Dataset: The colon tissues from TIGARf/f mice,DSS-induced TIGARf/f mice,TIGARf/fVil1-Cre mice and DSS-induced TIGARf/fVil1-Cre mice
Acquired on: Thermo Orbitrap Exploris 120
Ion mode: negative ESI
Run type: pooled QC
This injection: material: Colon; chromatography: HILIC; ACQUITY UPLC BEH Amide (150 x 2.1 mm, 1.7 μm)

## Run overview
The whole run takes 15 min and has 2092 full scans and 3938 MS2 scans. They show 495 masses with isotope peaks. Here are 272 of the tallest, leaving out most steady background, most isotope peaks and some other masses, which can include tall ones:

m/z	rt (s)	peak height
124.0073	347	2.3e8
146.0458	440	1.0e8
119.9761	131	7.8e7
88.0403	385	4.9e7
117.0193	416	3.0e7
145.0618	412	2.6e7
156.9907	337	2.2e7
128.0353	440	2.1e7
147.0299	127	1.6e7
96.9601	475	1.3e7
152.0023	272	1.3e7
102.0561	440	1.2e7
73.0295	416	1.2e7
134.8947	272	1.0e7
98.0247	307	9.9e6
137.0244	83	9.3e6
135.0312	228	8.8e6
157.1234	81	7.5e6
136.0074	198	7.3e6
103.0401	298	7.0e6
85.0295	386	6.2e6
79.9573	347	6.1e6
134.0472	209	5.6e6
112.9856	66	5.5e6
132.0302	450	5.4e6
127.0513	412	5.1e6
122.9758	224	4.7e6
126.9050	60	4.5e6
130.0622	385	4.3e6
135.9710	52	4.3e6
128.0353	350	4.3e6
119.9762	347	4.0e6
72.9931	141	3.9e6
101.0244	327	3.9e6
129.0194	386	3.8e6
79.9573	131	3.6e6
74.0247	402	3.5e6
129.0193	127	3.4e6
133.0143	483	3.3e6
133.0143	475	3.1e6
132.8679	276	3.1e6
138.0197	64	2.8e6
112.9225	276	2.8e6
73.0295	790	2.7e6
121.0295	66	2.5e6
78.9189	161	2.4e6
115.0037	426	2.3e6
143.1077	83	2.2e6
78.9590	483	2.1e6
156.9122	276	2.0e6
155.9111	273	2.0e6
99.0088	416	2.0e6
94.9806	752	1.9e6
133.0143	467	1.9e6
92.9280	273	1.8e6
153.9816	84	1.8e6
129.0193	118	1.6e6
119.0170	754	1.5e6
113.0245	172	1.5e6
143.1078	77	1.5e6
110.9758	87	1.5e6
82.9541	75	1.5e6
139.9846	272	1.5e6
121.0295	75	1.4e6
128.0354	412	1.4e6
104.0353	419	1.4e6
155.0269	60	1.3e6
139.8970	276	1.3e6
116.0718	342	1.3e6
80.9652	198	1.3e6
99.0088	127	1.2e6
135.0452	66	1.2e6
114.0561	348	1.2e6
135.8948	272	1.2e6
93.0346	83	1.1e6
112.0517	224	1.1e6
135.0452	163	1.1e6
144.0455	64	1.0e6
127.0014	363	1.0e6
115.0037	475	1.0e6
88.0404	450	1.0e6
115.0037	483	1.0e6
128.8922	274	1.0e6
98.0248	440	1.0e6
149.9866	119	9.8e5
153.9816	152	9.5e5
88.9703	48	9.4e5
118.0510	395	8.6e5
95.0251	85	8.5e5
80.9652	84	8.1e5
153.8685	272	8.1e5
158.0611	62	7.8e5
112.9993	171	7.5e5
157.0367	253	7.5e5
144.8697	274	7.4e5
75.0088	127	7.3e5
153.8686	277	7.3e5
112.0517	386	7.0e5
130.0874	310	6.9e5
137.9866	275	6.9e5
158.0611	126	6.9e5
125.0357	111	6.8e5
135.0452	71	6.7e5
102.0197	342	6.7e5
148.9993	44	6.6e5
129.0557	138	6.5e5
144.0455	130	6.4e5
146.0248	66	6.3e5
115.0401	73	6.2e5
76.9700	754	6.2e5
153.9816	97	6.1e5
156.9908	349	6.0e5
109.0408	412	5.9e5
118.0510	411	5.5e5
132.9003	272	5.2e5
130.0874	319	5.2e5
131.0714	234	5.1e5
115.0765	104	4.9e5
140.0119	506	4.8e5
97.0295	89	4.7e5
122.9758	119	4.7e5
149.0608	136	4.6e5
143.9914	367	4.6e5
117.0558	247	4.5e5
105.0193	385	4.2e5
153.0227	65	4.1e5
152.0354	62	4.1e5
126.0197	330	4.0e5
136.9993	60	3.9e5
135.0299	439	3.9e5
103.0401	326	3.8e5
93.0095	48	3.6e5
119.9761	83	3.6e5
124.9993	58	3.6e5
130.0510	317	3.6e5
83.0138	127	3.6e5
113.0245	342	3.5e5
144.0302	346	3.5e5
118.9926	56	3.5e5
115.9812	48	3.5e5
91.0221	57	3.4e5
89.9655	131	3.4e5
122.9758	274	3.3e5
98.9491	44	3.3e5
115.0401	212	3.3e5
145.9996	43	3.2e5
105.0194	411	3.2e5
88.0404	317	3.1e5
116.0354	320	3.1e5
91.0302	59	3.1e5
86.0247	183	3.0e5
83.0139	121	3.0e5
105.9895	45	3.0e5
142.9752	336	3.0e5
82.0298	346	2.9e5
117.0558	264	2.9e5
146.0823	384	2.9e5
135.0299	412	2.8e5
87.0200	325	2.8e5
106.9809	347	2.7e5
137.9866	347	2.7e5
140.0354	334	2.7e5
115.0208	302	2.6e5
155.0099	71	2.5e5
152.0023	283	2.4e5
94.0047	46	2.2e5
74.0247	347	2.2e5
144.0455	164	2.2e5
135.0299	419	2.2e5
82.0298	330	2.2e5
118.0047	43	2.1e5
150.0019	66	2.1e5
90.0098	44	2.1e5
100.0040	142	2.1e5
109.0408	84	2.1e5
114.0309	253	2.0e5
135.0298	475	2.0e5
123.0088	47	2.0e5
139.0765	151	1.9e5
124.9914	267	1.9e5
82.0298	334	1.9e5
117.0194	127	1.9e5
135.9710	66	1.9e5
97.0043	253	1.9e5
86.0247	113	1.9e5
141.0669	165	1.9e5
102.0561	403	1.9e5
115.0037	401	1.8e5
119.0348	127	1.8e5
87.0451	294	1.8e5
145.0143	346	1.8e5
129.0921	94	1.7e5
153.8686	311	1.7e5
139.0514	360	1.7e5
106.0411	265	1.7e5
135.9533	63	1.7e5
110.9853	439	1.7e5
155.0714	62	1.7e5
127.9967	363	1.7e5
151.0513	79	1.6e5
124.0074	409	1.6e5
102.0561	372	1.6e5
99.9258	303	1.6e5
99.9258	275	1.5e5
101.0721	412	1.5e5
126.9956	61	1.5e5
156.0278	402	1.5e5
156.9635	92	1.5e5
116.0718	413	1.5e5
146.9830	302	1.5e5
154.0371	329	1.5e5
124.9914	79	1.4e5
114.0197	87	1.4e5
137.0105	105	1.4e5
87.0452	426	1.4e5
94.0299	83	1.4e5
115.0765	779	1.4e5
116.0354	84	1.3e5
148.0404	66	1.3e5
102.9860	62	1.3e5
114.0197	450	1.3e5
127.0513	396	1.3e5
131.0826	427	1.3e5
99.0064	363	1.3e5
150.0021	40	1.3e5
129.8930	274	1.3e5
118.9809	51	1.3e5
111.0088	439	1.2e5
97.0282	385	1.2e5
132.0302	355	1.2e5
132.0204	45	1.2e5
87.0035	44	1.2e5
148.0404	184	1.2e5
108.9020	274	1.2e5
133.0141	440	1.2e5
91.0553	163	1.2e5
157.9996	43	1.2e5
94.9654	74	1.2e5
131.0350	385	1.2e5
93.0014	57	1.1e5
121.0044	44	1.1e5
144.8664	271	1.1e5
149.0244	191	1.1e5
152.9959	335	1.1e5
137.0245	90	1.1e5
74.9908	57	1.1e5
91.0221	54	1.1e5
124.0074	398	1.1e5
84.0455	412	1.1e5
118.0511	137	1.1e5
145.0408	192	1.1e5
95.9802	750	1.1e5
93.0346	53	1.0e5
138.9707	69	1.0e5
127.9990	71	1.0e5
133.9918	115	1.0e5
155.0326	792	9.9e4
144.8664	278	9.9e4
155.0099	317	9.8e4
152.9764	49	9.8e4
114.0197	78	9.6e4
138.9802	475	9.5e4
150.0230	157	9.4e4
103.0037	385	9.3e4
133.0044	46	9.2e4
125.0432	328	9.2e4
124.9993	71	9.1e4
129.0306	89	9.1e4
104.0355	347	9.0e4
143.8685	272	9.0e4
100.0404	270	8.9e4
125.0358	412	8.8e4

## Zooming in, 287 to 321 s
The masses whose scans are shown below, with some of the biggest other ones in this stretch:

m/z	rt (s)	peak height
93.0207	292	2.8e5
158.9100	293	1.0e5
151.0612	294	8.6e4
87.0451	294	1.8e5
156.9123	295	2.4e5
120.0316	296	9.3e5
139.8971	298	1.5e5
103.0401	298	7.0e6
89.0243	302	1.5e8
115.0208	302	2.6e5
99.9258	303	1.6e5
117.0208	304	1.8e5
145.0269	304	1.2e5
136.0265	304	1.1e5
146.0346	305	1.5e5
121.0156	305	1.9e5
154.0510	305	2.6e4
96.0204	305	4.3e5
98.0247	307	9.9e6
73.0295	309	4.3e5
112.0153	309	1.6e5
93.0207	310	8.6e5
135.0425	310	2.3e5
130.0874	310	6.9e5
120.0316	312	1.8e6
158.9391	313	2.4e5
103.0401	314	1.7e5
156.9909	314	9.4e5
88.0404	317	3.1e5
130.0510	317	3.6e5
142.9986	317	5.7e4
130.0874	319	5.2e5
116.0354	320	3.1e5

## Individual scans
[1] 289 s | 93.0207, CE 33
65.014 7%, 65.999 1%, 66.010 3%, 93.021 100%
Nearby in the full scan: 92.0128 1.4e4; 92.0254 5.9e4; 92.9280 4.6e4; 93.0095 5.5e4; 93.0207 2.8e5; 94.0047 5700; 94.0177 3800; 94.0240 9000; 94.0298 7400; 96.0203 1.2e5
Precursor loses HCN to 66.010. Ion C3HN4-, likely [M-H]- of C3H2N4; structure open.

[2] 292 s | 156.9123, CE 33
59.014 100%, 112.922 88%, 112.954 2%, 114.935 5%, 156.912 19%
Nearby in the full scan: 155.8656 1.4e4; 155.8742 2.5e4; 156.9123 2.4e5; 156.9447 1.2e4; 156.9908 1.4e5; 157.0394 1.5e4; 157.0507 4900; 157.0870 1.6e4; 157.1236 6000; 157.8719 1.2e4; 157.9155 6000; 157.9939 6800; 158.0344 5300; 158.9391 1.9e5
Precursor loses CO2 to 112.922. No confident formula. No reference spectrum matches.

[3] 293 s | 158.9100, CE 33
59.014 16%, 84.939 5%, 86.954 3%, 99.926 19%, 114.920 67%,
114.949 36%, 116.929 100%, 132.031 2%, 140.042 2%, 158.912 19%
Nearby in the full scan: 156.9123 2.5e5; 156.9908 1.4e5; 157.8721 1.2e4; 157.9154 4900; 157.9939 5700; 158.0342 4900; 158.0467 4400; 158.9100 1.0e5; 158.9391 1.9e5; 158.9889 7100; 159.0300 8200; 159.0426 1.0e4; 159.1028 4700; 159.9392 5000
Reads as inorganic or metal-containing ion. (p = 0.80) The spectrum may be mixed.

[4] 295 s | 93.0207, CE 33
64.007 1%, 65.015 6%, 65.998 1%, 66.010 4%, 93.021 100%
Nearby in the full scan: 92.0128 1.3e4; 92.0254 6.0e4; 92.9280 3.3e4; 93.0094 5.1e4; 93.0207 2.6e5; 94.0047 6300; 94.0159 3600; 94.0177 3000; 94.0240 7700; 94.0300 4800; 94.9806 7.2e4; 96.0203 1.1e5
Precursor loses HCN to 66.010. Ion C3HN4-, likely [M-H]- of C3H2N4; structure open.

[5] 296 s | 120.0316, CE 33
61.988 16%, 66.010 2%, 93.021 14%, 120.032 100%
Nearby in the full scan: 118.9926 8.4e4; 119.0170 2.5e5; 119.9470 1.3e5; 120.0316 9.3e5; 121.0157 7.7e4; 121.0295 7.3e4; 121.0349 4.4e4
Precursor loses HCN to 93.021. The ion is C4H2N5-.

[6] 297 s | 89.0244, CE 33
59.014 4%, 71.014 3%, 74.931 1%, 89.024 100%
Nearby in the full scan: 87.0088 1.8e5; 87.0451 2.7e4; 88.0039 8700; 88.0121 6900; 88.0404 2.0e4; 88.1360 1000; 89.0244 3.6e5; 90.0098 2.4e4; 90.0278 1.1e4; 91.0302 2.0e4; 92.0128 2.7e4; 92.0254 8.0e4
Precursor loses H2O to 71.014, CH2O to 59.014. Ion C3H5O3-, likely [M-H]- of C3H6O3; structure open. (p = 0.90).
Structure candidates for C3H6O3 [M-H]-, most likely first:
2-(hydroxymethyl)oxiran-2-ol, OCC1(O)CO1, p=18%
Glyceraldehyde, O=CC(O)CO, p=16%
3-(hydroxymethyl)oxiran-2-ol, OCC1OC1O, p=13%
not listed, p=53%

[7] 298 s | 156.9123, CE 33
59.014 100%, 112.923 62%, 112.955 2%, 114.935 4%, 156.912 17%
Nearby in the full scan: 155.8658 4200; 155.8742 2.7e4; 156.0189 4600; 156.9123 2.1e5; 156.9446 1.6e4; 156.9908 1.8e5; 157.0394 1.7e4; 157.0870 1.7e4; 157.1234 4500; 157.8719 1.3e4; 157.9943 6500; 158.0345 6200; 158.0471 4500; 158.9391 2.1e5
Precursor loses CO2 to 112.923. No confident formula. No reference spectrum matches. The spectrum may be mixed.

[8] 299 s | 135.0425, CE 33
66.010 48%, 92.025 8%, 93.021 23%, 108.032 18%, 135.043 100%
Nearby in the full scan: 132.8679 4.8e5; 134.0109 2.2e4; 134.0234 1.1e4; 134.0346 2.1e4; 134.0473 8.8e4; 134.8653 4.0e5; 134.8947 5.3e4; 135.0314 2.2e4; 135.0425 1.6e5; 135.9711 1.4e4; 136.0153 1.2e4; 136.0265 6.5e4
Ion C4H3N6-, likely [M-H]- of C4H4N6; structure open. (p = 0.99)

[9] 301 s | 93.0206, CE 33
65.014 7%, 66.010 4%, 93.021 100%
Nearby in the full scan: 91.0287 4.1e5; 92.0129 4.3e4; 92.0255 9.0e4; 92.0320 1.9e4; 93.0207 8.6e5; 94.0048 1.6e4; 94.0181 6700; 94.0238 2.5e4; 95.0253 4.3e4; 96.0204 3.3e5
Precursor loses HCN to 66.010. Ion C3HN4-, likely [M-H]- of C3H2N4; structure open.

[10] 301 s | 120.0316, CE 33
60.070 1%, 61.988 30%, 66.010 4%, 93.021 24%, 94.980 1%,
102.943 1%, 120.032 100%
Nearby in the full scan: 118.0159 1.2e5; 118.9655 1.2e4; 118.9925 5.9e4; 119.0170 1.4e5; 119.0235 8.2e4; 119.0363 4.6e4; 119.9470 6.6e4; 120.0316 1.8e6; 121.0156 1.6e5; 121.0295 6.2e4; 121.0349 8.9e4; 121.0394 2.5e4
Precursor loses HCN to 93.021. The ion is C4H2N5-.

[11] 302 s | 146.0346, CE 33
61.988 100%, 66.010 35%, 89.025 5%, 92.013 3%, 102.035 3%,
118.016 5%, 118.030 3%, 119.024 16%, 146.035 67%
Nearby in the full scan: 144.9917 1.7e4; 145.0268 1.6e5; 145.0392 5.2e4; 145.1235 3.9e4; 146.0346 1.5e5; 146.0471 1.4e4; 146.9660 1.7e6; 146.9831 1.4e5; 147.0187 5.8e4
Precursor loses HCN to 119.024. Low-mass fragments fit 89.025 C3H5O3-. No confident formula. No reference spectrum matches.

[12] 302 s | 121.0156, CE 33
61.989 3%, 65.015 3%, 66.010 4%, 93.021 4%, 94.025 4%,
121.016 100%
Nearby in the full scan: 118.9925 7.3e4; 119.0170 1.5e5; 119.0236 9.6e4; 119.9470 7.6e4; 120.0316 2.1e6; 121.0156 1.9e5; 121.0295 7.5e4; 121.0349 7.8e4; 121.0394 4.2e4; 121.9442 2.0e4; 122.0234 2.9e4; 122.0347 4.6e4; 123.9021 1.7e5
Precursor loses CO to 93.021. Best ion formula, uncertain: C4HN4O-. (p = 0.62) The spectrum may be mixed.

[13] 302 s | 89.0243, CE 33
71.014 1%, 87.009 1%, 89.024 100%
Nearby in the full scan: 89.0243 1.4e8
Precursor loses H2O to 71.014. Ion C3H5O3-, likely [M-H]- of C3H6O3; structure open. A better scan would help confirm this. (p = 0.92)

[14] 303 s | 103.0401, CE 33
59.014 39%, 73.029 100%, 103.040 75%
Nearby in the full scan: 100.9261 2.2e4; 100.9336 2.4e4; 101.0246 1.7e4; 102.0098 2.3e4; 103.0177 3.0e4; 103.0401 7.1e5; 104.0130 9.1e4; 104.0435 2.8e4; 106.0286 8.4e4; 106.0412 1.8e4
The ion is C4H7O3-. (p = 1.00)

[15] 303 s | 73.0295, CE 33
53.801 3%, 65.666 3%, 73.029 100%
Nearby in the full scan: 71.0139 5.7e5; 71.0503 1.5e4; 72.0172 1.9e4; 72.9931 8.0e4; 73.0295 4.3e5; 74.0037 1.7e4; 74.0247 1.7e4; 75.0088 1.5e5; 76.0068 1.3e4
The ion is C3H5O2-. Possibly formed in the source.

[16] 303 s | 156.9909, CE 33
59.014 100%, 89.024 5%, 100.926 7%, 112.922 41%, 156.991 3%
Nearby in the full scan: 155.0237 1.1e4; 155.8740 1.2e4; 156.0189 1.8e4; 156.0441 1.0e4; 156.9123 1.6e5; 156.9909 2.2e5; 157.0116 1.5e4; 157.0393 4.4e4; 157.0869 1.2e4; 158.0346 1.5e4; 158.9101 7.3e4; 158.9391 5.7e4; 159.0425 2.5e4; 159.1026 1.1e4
Precursor loses H3PO4 to 59.014. Low-mass fragments fit 59.014 C2H3O2-. No confident formula. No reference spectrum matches. The spectrum may be mixed.

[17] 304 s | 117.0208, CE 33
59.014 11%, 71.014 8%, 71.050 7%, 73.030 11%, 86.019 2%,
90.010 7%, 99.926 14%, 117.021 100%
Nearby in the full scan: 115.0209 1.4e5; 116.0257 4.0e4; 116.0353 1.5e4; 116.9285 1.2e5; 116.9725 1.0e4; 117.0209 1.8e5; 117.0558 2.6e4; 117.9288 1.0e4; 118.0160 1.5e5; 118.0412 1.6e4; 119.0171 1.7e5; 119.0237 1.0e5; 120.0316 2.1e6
Precursor loses HCN to 90.010. Low-mass fragments fit 73.030 C3H5O2-, 71.014 C3H3O2-, 59.014 C2H3O2-. No confident formula. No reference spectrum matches.

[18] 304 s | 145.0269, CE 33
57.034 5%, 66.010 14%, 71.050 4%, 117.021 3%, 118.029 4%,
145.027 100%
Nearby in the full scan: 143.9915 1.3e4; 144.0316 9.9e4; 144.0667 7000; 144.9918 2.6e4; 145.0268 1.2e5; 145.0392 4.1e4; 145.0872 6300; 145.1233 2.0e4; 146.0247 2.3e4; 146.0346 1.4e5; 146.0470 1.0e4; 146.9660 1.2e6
Low-mass fragments fit 57.034 C3H5O-. No confident formula. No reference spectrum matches.

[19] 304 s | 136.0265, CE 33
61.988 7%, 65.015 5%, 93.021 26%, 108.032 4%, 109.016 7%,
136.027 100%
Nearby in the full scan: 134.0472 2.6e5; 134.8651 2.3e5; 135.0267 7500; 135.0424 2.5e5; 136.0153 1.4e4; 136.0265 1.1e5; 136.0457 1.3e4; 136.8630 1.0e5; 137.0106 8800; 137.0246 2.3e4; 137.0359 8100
The ion is C4H2N5O-. (p = 1.00)

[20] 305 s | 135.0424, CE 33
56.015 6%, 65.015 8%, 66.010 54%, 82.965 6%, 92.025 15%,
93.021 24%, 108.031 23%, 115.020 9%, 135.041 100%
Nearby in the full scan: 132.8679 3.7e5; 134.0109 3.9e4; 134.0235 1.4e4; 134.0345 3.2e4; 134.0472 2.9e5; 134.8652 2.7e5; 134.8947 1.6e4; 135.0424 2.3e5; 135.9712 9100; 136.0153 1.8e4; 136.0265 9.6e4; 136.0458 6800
Ion C4H3N6-, likely [M-H]- of C4H4N6; structure open. (p = 0.96)

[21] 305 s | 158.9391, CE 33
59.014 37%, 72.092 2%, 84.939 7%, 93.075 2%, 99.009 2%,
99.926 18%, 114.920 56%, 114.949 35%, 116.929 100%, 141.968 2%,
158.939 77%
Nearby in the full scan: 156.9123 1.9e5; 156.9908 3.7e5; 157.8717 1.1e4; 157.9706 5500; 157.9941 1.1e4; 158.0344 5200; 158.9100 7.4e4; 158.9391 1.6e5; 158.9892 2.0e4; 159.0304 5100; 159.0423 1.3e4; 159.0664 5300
Reads as inorganic or metal-containing ion. (p = 0.80)

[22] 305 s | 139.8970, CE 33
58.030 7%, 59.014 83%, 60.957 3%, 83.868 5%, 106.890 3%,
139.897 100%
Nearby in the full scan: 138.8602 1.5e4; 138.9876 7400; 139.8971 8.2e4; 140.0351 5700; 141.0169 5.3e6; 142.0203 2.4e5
No confident formula. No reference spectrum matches.

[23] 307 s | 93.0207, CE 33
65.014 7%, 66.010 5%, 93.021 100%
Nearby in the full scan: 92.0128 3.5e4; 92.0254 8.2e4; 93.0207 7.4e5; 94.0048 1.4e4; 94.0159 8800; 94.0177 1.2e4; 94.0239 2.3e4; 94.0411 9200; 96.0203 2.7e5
Precursor loses HCN to 66.010. Ion C3HN4-, likely [M-H]- of C3H2N4; structure open.

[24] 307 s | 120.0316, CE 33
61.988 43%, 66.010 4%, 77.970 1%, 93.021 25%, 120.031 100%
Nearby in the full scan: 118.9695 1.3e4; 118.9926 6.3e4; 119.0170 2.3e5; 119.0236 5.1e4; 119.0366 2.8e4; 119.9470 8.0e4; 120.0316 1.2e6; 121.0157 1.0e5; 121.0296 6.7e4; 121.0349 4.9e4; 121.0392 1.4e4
Precursor loses HCN to 93.021. The ion is C4H2N5-.

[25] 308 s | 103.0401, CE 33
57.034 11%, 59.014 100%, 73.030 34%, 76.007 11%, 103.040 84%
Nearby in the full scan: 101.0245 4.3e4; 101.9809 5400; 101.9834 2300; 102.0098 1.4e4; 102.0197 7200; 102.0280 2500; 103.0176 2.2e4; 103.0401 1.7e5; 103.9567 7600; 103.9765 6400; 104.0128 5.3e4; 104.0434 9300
The ion is C4H7O3-. (p = 1.00) Likely class: Organooxygen compounds.

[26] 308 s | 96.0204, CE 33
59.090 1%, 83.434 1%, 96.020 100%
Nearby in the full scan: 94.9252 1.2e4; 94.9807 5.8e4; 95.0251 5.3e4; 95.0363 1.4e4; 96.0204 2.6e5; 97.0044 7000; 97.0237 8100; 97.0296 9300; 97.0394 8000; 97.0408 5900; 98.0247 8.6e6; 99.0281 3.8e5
The ion is C3H2N3O-. A better scan would help confirm this.

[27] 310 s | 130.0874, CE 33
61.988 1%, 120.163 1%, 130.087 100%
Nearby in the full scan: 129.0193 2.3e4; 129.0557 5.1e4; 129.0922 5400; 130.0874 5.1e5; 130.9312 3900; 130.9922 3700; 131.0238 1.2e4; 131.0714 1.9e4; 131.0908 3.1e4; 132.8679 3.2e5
The ion is C6H12NO2-. A better scan would help confirm this.

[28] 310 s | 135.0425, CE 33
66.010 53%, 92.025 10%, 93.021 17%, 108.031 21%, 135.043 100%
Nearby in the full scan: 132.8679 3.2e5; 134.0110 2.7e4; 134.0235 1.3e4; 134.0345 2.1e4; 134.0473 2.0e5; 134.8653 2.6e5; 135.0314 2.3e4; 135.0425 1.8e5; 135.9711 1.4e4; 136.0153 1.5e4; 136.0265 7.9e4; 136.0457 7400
Ion C4H3N6-, likely [M-H]- of C4H4N6; structure open. (p = 0.99)

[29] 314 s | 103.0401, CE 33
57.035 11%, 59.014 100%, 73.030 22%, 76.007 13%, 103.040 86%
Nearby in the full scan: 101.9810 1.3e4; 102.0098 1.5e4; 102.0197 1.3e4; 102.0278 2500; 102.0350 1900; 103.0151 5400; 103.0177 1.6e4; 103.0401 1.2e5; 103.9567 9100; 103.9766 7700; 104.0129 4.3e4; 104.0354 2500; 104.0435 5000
The ion is C4H7O3-. (p = 1.00) Likely class: Organooxygen compounds.

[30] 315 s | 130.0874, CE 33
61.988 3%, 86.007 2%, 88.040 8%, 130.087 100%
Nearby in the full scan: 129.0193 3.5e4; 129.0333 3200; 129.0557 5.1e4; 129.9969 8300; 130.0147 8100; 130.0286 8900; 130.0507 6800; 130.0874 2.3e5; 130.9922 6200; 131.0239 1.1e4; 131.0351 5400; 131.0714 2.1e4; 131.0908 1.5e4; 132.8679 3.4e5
The ion is C6H12NO2-. (p = 0.99)

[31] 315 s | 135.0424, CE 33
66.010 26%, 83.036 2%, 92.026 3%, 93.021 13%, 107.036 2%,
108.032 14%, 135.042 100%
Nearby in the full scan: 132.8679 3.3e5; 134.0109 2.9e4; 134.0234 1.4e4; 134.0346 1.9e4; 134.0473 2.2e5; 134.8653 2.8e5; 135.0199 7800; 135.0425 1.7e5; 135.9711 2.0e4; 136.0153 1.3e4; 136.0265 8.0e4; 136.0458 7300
Ion C4H3N6-, likely [M-H]- of C4H4N6; structure open. (p = 0.99)

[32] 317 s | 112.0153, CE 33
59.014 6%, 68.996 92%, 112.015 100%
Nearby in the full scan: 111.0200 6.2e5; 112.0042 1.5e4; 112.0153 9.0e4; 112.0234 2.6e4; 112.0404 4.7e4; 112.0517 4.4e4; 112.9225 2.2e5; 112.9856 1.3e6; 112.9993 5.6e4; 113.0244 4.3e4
Best ion formula, uncertain: C3H2N3O2-. A better scan would help confirm this. The spectrum may be mixed.

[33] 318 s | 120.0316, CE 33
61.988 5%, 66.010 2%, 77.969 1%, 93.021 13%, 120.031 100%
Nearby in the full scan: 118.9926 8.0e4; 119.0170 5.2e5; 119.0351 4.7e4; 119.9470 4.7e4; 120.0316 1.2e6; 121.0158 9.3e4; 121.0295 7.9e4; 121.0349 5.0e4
The ion is C4H2N5-. (p = 1.00)

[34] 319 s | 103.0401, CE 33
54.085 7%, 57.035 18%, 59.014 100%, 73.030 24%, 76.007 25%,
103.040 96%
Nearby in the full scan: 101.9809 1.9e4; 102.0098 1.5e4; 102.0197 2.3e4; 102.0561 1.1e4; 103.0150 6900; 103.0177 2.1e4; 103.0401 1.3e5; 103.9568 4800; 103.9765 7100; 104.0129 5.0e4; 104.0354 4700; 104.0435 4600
The ion is C4H7O3-. (p = 1.00) Likely class: Organooxygen compounds.

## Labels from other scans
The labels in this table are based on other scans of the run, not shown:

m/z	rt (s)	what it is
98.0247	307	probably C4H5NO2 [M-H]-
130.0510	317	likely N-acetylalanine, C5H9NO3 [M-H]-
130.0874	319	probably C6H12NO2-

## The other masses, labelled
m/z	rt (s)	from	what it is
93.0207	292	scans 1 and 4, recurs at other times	probably C3H2N4 [M-H]- (perhaps background, or a peak's tail)
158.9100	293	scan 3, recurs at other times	probably an inorganic or metal-containing ion (perhaps background, or a peak's tail)
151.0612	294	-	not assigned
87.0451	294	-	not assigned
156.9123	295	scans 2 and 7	not assigned
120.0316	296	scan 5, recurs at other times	probably C4H2N5- (perhaps background, or a peak's tail)
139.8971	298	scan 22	not assigned
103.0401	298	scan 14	C4H7O3-
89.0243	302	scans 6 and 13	probably C3H6O3 [M-H]-
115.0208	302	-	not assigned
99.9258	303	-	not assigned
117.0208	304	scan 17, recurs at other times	not assigned (perhaps background, or a peak's tail)
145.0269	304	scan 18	not assigned
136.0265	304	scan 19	C4H2N5O-
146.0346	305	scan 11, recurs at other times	not assigned (perhaps background, or a peak's tail)
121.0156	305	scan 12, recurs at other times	tentatively C4HN4O- (the spectrum may be mixed) (perhaps background, or a peak's tail)
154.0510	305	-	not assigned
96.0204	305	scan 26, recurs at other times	probably C3H2N3O- (perhaps background, or a peak's tail)
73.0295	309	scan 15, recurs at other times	probably C3H5O2- (perhaps background, or a peak's tail)
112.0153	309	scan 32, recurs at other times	tentatively C3H2N3O2- (the spectrum may be mixed) (perhaps background, or a peak's tail)
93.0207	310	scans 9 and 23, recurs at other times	probably C3H2N4 [M-H]- (perhaps background, or a peak's tail)
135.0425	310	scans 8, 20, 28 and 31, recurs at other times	probably C4H4N6 [M-H]- (perhaps background, or a peak's tail)
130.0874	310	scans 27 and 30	probably C6H12NO2-
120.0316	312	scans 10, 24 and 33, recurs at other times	probably C4H2N5- (perhaps background, or a peak's tail)
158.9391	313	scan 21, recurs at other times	probably an inorganic or metal-containing ion (perhaps background, or a peak's tail)
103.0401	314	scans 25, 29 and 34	C4H7O3-
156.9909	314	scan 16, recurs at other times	not assigned (perhaps background, or a peak's tail)
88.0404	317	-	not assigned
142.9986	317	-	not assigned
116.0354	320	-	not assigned